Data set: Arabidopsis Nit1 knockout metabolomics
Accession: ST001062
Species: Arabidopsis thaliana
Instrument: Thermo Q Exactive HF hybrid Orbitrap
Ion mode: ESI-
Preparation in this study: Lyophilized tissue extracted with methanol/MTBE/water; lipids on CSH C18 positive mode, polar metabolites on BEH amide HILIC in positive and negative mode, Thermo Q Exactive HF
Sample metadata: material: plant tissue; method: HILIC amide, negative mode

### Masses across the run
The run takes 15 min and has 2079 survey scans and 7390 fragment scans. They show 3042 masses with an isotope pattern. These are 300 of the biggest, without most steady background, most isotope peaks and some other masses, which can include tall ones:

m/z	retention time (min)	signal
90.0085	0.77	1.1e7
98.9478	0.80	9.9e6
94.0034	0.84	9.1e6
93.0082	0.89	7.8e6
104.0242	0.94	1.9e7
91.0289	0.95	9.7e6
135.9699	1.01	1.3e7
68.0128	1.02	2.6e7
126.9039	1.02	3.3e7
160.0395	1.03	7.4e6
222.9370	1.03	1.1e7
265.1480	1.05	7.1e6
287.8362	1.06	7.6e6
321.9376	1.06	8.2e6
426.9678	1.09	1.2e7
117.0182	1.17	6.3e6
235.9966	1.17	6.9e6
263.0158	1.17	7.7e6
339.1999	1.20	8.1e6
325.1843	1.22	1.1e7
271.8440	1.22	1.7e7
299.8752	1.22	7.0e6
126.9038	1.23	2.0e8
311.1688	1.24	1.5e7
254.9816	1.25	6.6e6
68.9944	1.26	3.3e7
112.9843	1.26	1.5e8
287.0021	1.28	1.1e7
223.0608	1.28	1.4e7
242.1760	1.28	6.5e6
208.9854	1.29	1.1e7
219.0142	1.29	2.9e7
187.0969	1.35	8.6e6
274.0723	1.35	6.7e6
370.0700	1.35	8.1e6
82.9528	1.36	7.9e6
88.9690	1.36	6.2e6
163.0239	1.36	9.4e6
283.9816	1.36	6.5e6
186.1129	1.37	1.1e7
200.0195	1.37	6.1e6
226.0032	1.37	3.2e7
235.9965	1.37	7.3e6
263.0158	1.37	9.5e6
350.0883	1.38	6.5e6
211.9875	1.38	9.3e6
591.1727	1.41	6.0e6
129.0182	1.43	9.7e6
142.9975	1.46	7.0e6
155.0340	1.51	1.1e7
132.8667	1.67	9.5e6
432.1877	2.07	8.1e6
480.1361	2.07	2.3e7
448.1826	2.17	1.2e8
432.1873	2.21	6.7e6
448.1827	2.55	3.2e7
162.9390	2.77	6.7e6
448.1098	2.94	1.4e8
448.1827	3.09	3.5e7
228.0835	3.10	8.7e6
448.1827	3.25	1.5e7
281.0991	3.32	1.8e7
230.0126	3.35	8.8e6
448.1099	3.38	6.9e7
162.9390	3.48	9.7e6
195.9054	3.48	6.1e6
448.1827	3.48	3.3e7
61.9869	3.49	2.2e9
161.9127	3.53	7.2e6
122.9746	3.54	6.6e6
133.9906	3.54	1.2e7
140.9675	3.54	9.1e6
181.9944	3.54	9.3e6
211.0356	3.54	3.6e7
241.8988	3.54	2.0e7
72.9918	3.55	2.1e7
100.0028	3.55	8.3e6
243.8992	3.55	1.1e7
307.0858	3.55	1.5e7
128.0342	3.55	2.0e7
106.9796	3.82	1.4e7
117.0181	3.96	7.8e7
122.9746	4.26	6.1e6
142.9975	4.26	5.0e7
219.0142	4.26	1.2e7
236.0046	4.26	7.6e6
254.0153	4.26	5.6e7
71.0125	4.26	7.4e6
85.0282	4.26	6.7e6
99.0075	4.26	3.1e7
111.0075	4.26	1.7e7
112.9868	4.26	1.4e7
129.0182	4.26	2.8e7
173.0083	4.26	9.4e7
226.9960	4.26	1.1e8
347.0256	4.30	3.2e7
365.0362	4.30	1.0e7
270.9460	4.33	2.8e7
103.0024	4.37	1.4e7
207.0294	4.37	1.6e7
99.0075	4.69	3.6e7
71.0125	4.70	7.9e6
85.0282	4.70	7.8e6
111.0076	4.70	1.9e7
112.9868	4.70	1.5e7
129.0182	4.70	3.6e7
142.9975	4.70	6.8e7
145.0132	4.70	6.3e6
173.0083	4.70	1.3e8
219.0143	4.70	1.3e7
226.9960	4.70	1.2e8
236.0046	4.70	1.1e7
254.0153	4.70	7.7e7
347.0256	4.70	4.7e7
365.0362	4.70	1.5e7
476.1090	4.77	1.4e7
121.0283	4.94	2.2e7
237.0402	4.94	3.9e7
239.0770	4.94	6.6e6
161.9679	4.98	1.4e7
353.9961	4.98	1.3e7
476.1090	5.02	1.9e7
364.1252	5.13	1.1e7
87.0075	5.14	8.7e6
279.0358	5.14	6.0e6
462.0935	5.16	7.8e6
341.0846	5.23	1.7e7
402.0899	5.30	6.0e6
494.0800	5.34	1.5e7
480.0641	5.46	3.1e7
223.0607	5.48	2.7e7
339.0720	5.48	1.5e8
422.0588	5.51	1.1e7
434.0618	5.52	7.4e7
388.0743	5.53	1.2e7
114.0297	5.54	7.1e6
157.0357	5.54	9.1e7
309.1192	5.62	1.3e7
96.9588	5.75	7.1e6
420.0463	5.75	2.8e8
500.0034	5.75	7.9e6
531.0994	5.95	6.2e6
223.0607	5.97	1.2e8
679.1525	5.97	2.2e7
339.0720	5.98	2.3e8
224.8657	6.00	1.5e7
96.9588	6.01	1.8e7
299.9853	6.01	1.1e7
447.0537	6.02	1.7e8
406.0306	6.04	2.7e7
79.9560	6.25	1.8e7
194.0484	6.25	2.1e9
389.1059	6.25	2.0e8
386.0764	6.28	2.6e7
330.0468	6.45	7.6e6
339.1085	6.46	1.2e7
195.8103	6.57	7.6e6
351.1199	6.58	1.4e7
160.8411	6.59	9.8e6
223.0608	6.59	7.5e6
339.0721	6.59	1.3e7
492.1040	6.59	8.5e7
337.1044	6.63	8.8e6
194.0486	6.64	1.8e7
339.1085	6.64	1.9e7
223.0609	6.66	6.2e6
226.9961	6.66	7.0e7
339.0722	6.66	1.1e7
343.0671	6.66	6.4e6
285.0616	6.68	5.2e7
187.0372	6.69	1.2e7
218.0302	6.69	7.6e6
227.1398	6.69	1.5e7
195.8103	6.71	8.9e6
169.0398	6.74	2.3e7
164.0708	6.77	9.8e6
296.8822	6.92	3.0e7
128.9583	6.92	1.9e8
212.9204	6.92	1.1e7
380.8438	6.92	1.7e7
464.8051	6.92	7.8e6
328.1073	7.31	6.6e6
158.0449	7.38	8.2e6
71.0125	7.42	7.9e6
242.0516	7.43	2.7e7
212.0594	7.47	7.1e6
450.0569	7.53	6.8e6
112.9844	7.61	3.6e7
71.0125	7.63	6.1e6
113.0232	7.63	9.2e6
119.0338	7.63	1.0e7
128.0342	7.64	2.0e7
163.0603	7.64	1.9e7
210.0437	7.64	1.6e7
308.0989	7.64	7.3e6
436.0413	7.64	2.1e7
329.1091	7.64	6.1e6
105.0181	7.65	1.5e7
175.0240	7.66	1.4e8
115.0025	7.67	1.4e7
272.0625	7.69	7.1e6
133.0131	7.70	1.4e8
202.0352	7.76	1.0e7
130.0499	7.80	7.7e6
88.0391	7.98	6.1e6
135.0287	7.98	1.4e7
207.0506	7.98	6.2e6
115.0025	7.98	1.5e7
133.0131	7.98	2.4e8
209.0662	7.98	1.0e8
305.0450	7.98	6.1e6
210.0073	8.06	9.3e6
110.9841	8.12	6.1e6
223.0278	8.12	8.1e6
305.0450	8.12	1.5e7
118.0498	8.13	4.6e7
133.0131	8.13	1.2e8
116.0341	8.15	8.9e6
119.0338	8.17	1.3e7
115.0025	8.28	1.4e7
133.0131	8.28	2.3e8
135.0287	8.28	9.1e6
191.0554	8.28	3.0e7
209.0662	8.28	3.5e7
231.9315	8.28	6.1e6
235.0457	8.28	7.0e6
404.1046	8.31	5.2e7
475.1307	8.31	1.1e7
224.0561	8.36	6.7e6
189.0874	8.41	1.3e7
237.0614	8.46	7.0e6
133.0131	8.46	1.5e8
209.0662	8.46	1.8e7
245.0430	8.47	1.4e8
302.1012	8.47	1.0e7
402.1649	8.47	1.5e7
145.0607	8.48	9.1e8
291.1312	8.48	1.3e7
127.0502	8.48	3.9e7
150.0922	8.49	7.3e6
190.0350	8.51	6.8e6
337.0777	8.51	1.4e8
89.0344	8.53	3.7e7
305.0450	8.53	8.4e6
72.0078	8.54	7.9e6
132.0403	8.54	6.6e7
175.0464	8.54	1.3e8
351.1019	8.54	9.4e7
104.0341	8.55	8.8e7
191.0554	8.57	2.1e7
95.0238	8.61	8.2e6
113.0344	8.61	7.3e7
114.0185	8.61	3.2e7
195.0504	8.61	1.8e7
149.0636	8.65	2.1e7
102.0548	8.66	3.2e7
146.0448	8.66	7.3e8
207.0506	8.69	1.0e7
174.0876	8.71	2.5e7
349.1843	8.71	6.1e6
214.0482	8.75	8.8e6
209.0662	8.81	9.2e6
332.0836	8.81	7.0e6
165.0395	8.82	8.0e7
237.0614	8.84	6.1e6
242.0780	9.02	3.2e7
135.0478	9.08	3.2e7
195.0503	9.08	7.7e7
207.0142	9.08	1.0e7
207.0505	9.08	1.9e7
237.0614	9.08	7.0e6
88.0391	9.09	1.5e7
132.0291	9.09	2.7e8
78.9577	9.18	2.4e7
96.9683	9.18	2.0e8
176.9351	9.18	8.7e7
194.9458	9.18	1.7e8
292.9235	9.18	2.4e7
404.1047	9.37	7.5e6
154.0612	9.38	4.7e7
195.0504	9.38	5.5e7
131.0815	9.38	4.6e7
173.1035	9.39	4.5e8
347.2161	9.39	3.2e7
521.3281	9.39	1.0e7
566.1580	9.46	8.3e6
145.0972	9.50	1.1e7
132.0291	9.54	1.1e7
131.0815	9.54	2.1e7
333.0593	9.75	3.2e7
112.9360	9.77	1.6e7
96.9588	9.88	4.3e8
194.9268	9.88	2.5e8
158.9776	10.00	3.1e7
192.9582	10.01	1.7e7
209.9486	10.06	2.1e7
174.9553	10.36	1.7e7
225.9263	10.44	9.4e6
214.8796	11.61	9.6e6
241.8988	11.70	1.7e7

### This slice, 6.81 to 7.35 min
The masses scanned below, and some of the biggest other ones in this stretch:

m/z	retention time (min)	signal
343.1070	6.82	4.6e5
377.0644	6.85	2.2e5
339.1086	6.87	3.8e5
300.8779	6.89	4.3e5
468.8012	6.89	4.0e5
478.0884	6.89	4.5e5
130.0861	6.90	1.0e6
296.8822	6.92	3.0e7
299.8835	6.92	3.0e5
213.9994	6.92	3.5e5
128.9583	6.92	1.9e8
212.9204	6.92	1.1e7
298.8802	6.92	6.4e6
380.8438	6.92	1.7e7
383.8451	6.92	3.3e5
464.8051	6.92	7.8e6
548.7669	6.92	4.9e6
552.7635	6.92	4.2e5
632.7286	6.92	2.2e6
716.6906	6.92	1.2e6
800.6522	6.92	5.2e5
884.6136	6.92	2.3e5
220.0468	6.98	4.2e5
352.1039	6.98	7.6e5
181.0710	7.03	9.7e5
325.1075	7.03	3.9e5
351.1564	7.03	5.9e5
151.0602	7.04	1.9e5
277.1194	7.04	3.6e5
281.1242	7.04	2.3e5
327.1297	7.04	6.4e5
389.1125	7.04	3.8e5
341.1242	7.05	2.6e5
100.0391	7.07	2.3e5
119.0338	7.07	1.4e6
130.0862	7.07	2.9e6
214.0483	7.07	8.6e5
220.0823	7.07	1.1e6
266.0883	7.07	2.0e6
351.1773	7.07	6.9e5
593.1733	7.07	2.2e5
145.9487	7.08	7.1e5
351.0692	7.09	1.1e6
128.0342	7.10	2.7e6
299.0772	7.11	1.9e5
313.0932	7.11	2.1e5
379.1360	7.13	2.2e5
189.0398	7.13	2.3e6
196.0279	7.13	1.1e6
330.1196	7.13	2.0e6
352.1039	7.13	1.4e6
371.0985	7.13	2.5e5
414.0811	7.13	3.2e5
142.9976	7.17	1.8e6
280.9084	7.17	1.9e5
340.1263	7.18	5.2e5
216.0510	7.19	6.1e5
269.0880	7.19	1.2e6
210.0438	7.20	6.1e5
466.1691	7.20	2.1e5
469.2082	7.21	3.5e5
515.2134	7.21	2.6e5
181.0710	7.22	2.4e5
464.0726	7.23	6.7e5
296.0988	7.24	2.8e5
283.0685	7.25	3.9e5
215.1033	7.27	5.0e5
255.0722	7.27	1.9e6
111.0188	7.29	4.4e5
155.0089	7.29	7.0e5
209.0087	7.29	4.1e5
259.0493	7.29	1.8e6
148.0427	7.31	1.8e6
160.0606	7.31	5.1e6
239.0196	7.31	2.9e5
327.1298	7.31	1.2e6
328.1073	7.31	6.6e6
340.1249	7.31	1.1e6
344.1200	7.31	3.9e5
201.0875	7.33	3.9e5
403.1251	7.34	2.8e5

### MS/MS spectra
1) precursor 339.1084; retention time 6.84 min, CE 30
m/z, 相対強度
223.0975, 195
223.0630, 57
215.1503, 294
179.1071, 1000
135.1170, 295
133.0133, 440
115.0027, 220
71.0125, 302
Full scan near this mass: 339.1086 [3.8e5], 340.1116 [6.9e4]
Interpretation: Likely formula C16H20O8 ([M-H]-, ion C16H19O8-).
Assigned peaks: 71.0125 C3H3O2-; 115.0027 C4H3O4-; 133.0133 C4H5O5-; 135.1170 C10H15-; 179.1071 C11H15O2-; 223.0975 C12H15O4-

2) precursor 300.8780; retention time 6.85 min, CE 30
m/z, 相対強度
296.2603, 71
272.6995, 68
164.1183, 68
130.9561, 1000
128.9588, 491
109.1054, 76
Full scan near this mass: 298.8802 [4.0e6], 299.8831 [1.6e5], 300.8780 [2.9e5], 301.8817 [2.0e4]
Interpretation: Likely inorganic or metal-containing ion.

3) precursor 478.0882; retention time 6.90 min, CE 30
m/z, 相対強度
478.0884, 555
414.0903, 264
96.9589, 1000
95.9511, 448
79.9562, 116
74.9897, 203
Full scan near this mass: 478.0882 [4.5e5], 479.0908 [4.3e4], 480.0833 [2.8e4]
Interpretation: Glucoibarin, C15H29NO10S3, [M-H]-, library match (level 2). SMILES C[S+]([O-])CCCCCCCC(=NOS(=O)(=O)O)SC1OC(CO)C(O)C(O)C1O. Class: Organooxygen compounds.
Assigned peaks: 74.9897 C2H3OS-; 96.9589 HO4S- hydrogen sulfate; 478.0884 C15H28NO10S3- (precursor)

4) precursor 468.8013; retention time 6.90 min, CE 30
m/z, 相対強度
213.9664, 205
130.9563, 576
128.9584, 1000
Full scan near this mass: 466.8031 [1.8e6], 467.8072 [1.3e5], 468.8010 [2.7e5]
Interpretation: Likely inorganic or metal-containing ion.

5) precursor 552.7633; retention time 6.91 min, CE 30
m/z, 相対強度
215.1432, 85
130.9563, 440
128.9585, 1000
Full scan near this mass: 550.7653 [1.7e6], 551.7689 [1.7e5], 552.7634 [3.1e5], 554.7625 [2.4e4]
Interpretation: Likely inorganic or metal-containing ion.

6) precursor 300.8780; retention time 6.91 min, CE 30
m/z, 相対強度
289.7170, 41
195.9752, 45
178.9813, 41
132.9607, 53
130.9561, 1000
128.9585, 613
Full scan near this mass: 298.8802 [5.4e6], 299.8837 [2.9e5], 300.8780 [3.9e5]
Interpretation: Likely inorganic or metal-containing ion. This scan alone may not settle the call.

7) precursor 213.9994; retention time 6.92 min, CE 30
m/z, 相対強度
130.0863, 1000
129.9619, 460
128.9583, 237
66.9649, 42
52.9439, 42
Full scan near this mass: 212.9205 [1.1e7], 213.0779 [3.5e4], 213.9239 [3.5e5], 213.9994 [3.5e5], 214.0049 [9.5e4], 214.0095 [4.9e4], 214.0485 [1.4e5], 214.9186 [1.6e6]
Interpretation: Likely inorganic or metal-containing ion. The spectrum may be mixed.

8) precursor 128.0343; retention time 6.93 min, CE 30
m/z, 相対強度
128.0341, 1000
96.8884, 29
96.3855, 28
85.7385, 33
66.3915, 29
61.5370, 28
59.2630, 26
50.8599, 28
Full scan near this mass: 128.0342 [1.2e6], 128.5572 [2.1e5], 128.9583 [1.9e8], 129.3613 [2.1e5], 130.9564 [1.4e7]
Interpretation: Composition C5H6NO3-; not identified further. This scan alone may not settle the call.

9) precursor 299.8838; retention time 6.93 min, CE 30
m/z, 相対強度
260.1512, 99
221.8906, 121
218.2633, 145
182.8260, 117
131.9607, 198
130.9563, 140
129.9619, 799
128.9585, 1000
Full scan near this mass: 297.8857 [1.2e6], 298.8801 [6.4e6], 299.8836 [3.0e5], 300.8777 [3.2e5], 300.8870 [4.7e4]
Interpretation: Likely inorganic or metal-containing ion.

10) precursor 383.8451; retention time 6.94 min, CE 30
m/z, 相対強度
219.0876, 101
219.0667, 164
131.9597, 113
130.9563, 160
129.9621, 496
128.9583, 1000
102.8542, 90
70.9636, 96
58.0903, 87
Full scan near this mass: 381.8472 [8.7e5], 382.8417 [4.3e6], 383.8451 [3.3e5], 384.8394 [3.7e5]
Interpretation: Likely inorganic or metal-containing ion.

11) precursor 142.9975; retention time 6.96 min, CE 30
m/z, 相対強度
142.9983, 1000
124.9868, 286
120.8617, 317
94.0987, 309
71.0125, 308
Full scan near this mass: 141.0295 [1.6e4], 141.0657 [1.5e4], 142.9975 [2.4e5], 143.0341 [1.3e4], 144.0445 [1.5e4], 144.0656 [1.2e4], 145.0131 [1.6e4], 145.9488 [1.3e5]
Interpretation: Composition C5H3O5-; not identified further. This scan alone may not settle the call.

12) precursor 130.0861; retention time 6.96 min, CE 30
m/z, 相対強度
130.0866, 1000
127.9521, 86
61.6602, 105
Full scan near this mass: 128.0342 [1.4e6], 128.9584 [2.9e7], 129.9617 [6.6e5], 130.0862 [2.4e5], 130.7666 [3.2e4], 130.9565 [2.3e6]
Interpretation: Composition C6H12NO2-; not identified further. This scan alone may not settle the call. The spectrum may be mixed.

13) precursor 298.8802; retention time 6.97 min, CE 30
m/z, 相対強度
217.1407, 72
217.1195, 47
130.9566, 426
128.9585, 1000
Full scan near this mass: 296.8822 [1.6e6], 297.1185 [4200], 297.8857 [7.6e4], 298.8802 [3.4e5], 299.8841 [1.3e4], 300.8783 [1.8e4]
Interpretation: Likely inorganic or metal-containing ion.

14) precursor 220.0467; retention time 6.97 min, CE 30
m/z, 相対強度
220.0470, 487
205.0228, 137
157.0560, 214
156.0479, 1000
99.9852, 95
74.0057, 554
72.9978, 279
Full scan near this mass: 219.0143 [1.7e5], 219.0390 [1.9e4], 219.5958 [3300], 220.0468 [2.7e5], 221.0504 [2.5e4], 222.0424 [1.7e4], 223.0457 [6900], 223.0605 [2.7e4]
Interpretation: Tentative composition C8H14NO2S2-.
Assigned peaks: 74.0057 C2H4NS-; 99.9852 C3H2NOS-; 156.0479 C7H10NOS- (CH4OS lost); 220.0470 C8H14NO2S2- (precursor)

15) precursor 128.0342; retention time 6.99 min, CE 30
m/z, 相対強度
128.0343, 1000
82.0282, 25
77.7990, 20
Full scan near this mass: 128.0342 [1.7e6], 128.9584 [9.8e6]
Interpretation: Tentative composition C5H6NO3-. This scan alone may not settle the call.
Assigned peaks: 82.0282 C4H4NO- (CH2O2 lost); 128.0343 C5H6NO3- (precursor)

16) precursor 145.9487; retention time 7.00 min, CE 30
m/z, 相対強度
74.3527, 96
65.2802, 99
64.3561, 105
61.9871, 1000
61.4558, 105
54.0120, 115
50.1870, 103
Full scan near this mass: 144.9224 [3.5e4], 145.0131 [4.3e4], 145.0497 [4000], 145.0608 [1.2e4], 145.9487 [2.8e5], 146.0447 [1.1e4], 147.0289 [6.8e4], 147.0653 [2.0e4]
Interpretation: Likely inorganic or metal-containing ion. This scan alone may not settle the call.

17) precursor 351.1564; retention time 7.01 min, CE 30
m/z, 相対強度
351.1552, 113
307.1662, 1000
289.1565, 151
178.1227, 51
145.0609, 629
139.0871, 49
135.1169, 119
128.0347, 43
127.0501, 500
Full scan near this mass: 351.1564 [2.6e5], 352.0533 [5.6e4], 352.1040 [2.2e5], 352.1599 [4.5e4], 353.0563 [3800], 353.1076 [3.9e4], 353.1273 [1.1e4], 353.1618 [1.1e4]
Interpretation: Likely formula C17H24N2O6 ([M-H]-, ion C17H23N2O6-). Class: Carboxylic acids and derivatives.
Assigned peaks: 127.0501 C5H7N2O2-; 128.0347 C5H6NO3-; 135.1169 C10H15-; 139.0871 C7H11N2O-; 145.0609 C5H9N2O3-; 178.1227 C11H16NO-; 307.1662 C16H23N2O4- (CO2 lost); 351.1552 C17H23N2O6- (precursor)

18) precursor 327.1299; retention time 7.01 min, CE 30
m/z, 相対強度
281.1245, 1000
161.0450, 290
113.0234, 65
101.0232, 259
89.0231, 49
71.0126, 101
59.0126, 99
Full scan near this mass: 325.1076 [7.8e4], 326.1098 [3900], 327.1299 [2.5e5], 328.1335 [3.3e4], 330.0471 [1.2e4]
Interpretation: Composition C12H23O10-; not identified further.

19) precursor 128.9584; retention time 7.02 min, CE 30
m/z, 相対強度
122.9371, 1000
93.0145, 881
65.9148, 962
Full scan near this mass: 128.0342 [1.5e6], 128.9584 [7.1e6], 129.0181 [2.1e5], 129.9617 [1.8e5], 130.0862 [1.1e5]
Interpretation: Tentative composition C3HN2S2-. Much of the strong signal is not assigned to this ion.

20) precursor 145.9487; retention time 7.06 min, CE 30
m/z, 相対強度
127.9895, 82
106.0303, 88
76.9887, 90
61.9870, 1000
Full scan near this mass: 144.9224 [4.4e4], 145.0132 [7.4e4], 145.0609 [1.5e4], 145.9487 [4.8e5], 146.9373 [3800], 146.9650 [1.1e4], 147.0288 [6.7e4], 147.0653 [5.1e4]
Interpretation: Likely inorganic or metal-containing ion. This scan alone may not settle the call.

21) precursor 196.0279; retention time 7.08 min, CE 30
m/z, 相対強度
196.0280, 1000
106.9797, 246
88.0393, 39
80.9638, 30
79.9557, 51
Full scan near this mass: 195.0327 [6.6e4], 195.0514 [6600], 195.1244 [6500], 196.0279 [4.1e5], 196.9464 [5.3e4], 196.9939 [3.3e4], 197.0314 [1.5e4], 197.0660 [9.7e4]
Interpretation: Likely formula C5H11NO5S ([M-H]-, ion C5H10NO5S-).
Chance of each structure for C5H11NO5S [M-H]-: CN(CCS(=O)(=O)O)CC(=O)O (in silico), p=0.14; Tauropine, CC(NCCS(=O)(=O)O)C(=O)O, p=0.13; other, p=0.73
Assigned peaks: 80.9638 HO3S-; 88.0393 C3H6NO2-; 106.9797 C2H3O3S- (C3H7NO2 lost); 196.0280 C5H10NO5S- (precursor)

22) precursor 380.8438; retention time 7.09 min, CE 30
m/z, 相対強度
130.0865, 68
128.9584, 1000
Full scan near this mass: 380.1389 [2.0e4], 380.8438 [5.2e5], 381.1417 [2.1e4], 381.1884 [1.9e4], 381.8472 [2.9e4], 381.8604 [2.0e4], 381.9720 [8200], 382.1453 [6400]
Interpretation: Likely inorganic or metal-containing ion.

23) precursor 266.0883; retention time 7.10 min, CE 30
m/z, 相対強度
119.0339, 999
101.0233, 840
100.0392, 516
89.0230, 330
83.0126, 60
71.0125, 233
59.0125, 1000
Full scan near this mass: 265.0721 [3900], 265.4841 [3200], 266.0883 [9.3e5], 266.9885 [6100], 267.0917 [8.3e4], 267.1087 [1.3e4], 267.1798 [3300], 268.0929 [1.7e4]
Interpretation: Level 2: N-acetylglucosamine | C8H15NO6 | [M+HCOO]- | OC1OC(CO)C(O)C(O)C1N=C(C)O Alternative with the same formula: N-Acetyl-D-Mannosamine (CC(=O)NC(C=O)C(O)C(O)C(O)CO). Belongs to Organic oxygen compounds > Organooxygen compounds.
Assigned peaks: 59.0125 C2H3O2-; 71.0125 C3H3O2-; 83.0126 C4H3O2-; 89.0230 C3H5O3-; 100.0392 C4H6NO2-; 101.0233 C4H5O3-; 119.0339 C4H7O4-

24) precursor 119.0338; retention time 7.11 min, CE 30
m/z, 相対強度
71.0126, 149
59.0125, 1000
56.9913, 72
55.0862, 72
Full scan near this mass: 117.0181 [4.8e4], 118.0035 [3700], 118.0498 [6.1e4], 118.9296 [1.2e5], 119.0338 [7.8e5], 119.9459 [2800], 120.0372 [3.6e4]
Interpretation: Tentative composition C4H7O4-.
Assigned peaks: 59.0125 C2H3O2- (C2H4O2 lost); 71.0126 C3H3O2- (CH4O2 lost)

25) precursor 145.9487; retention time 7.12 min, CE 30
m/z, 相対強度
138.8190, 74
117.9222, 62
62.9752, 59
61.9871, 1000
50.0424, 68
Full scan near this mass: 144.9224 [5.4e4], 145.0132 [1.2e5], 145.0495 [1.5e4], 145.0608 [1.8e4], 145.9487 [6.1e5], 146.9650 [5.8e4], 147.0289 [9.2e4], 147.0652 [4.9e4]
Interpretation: Likely inorganic or metal-containing ion.

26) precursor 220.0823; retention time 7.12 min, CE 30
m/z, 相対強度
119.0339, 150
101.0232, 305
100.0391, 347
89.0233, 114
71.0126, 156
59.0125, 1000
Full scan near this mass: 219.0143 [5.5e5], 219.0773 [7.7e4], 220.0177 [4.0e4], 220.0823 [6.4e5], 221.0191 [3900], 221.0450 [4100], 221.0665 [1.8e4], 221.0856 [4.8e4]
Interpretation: Appears at about the same time as scan 23, and the two masses fit one molecule, C8H15NO6, as [M+HCOO]- there and [M-H]- here. Level 2: N-acetylglucosamine | C8H15NO6 | [M-H]- | CC(O)=NC1C(O)OC(CO)C(O)C1O The spectrum does not separate it from N-Acetyl-D-Mannosamine (CC(=O)NC(C=O)C(O)C(O)C(O)CO). Class: Organic oxygen compounds > Organooxygen compounds.
Assigned peaks: 59.0125 C2H3O2-; 71.0126 C3H3O2-; 89.0233 C3H5O3-; 100.0391 C4H6NO2-; 101.0232 C4H5O3-; 119.0339 C4H7O4-

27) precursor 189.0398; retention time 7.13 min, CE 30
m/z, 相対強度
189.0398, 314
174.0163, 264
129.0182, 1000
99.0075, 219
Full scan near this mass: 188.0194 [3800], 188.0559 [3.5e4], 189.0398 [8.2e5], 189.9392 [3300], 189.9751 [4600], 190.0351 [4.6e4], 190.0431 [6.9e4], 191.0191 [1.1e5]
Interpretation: Composition C7H9O6-; not identified further.
Assigned peaks: 99.0075 C4H3O3- (C3H6O3 lost); 129.0182 C5H5O4- (C2H4O2 lost); 189.0398 C7H9O6- (precursor)

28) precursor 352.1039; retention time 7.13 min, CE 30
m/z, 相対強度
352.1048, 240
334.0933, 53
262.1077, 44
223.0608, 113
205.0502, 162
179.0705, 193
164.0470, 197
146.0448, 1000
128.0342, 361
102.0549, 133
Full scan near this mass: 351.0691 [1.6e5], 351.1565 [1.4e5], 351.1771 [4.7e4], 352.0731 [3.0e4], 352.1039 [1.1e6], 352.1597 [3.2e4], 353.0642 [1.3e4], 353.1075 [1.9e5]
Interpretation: Likely formula C16H19NO8 ([M-H]-, ion C16H18NO8-). Class: Carboxylic acids and derivatives.
Chance of each structure for C16H19NO8 [M-H]-: COc1cc(C=CC(=O)NC(CCC(=O)O)C(=O)O)cc(OC)c1O (in silico), p=0.19; other, p=0.81
Assigned peaks: 102.0549 C4H8NO2-; 128.0342 C5H6NO3-; 146.0448 C5H8NO4-; 179.0705 C10H11O3-; 205.0502 C11H9O4-; 223.0608 C11H11O5-; 262.1077 C14H16NO4- (C2H2O4 lost)

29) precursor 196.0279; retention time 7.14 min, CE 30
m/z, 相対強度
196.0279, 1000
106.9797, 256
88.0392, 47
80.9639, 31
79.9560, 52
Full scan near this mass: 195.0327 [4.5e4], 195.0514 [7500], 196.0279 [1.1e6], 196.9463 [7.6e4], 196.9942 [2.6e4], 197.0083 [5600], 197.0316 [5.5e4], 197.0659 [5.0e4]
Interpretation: Tentative composition C5H10NO5S-.
Assigned peaks: 80.9639 HO3S-; 88.0392 C3H6NO2-; 106.9797 C2H3O3S- (C3H7NO2 lost); 196.0279 C5H10NO5S- (precursor)

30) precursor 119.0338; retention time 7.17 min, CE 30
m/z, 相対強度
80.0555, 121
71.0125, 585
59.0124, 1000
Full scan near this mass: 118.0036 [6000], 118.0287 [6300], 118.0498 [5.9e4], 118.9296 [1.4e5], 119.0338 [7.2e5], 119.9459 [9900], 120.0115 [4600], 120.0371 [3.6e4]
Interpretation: Tentative composition C4H7O4-.
Assigned peaks: 59.0124 C2H3O2- (C2H4O2 lost); 71.0125 C3H3O2- (CH4O2 lost)

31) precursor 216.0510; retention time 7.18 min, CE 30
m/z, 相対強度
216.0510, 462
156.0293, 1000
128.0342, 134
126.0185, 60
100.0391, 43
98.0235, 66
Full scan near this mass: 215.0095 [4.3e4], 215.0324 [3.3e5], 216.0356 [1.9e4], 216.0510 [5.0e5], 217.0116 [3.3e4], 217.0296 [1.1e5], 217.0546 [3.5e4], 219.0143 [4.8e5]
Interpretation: Composition C8H10NO6-; not identified further.
Assigned peaks: 98.0235 C4H4NO2-; 100.0391 C4H6NO2-; 126.0185 C5H4NO3- (C3H6O3 lost); 128.0342 C5H6NO3- (C3H4O3 lost); 156.0293 C6H6NO4- (C2H4O2 lost); 216.0510 C8H10NO6- (precursor)

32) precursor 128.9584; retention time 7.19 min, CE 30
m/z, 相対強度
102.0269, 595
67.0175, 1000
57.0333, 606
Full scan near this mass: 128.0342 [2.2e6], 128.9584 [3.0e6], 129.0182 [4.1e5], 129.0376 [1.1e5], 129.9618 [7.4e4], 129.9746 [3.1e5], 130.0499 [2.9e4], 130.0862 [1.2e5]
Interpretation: Tentative composition C3HN2S2-. Much of the strong signal is not assigned to this ion.

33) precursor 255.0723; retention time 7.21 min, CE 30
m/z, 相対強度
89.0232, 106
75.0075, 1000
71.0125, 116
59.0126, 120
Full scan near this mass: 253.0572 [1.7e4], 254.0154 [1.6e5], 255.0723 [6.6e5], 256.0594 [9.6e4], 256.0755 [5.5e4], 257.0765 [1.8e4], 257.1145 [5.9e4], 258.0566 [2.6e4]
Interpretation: Tentative composition C8H15O9-.
Chance of each structure for C8H16O9 [M-H]-: O=C(CO)OC(O)C(O)C(O)C(O)C(O)CO, p=0.19; 2,3,4,5,6,7,8-heptahydroxyoctanoic acid, O=C(O)C(O)C(O)C(O)C(O)C(O)C(O)CO, p=0.08; 2-[(2R,3S,4R,5R)-1,2,3,4,5,6-hexahydroxyhexoxy]acetic acid, O=C(O)COC(O)C(O)C(O)C(O)C(O)CO, p=0.07; other, p=0.66
Assigned peaks: 59.0126 C2H3O2-; 71.0125 C3H3O2-; 75.0075 C2H3O3-; 89.0232 C3H5O3-

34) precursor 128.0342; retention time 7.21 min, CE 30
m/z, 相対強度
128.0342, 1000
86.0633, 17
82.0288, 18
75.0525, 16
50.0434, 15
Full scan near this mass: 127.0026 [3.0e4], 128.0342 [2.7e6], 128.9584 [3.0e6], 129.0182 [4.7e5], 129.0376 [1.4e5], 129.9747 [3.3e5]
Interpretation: Tentative composition C5H6NO3-.

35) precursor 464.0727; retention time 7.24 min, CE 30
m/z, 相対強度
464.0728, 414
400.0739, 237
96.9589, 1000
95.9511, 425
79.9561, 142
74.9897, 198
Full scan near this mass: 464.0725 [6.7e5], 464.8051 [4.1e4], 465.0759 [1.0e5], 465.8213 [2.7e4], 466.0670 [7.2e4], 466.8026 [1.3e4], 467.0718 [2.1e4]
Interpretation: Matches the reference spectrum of (Methylsulfinyl)hexyl glucosinolate. Formula C14H27NO10S3, ion [M-H]-, structure [S+](C)([O-])CCCCCCC(=NOS(=O)(=O)O)SC1OC(CO)C(O)C(O)C1O. Belongs to Organic oxygen compounds > Organooxygen compounds.
Assigned peaks: 74.9897 C2H3OS-; 96.9589 HO4S- hydrogen sulfate; 400.0739 C13H22NO9S2- (CH4OS lost); 464.0728 C14H26NO10S3- (precursor)

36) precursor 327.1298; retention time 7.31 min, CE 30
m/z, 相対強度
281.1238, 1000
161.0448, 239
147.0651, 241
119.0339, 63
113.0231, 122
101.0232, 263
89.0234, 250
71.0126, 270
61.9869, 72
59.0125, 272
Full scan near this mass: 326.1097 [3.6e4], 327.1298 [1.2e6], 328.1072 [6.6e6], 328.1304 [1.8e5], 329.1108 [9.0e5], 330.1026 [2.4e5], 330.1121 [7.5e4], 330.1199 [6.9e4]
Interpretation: Composition C12H23O10-; not identified further.
Assigned peaks: 59.0125 C2H3O2-; 71.0126 C3H3O2-; 89.0234 C3H5O3-; 101.0232 C4H5O3-; 113.0231 C5H5O3-; 119.0339 C4H7O4-; 147.0651 C6H11O4-; 161.0448 C6H9O5-; 281.1238 C11H21O8- (CH2O2 lost)

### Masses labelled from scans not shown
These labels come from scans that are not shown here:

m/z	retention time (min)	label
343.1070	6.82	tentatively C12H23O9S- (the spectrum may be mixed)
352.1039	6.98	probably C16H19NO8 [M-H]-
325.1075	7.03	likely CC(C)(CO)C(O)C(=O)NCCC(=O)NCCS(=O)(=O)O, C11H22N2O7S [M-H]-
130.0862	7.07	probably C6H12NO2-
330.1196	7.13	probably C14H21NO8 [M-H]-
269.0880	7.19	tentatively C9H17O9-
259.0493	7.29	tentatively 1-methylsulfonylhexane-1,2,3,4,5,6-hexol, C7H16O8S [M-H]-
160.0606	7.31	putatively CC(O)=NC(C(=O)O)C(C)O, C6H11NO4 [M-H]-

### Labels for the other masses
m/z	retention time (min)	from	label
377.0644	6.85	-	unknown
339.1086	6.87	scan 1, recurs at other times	probably C16H20O8 [M-H]- (perhaps background, or a peak's tail)
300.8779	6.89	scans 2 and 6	probably an inorganic or metal-containing ion
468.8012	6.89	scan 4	probably an inorganic or metal-containing ion
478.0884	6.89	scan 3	putatively Glucoibarin, C15H29NO10S3 [M-H]-
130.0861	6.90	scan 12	probably C6H12NO2- (the spectrum may be mixed)
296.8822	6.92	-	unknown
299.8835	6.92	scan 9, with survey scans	probably an isotope peak of 296.8822
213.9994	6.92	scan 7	probably an inorganic or metal-containing ion
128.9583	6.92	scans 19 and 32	tentatively C3HN2S2- (the spectrum may be mixed)
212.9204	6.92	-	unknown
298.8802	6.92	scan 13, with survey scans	probably an isotope peak of 296.8822
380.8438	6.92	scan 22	probably an inorganic or metal-containing ion
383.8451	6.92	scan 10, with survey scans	probably an isotope peak of 380.8438
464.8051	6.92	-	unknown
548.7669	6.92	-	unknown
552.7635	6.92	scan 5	probably an inorganic or metal-containing ion
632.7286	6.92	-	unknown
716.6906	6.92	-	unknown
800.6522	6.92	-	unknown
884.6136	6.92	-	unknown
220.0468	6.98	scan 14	tentatively C8H14NO2S2-
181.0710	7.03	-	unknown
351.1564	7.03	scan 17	probably C17H24N2O6 [M-H]-
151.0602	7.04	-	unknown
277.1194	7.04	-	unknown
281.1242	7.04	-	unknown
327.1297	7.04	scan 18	probably C12H23O10-
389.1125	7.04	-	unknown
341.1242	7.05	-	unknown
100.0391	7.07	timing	probably an in-source fragment of the molecule that gives 266.0883 (putatively N-acetylglucosamine or an isomer)
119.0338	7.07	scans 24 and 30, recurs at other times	tentatively C4H7O4- (perhaps background, or a peak's tail)
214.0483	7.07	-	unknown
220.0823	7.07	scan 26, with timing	probably [M-H]- of the molecule that gives 266.0883 (putatively N-acetylglucosamine or an isomer)
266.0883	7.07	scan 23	putatively N-acetylglucosamine or an isomer, C8H15NO6 [M+HCOO]-
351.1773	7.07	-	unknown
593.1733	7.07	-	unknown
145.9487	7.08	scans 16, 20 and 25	probably an inorganic or metal-containing ion
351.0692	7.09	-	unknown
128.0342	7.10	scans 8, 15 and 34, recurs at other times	probably C5H6NO3- (perhaps background, or a peak's tail)
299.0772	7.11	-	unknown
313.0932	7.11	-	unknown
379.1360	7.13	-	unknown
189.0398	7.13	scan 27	C7H9O6-
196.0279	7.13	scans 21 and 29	probably C5H11NO5S [M-H]-
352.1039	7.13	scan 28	probably C16H19NO8 [M-H]-
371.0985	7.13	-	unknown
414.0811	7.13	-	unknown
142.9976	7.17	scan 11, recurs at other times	probably C5H3O5- (perhaps background, or a peak's tail)
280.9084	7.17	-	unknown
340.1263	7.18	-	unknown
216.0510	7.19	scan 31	C8H10NO6-
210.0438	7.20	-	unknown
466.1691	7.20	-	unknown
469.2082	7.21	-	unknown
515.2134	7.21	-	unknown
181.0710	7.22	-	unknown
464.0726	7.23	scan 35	putatively (Methylsulfinyl)hexyl glucosinolate, C14H27NO10S3 [M-H]-
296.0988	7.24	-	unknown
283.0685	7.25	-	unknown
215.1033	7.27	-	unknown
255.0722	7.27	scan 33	tentatively C8H15O9-
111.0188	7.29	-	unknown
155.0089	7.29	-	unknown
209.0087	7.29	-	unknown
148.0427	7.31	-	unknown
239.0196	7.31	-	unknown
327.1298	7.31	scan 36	C12H23O10-
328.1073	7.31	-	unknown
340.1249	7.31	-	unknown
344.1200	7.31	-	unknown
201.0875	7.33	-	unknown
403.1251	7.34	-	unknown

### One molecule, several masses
- At 7.07 min, 3 masses probably come from one molecule, putatively N-acetylglucosamine or an isomer (C8H15NO6): 266.0883 [M+HCOO]-, 220.0823 [M-H]- and 100.0391 fragment.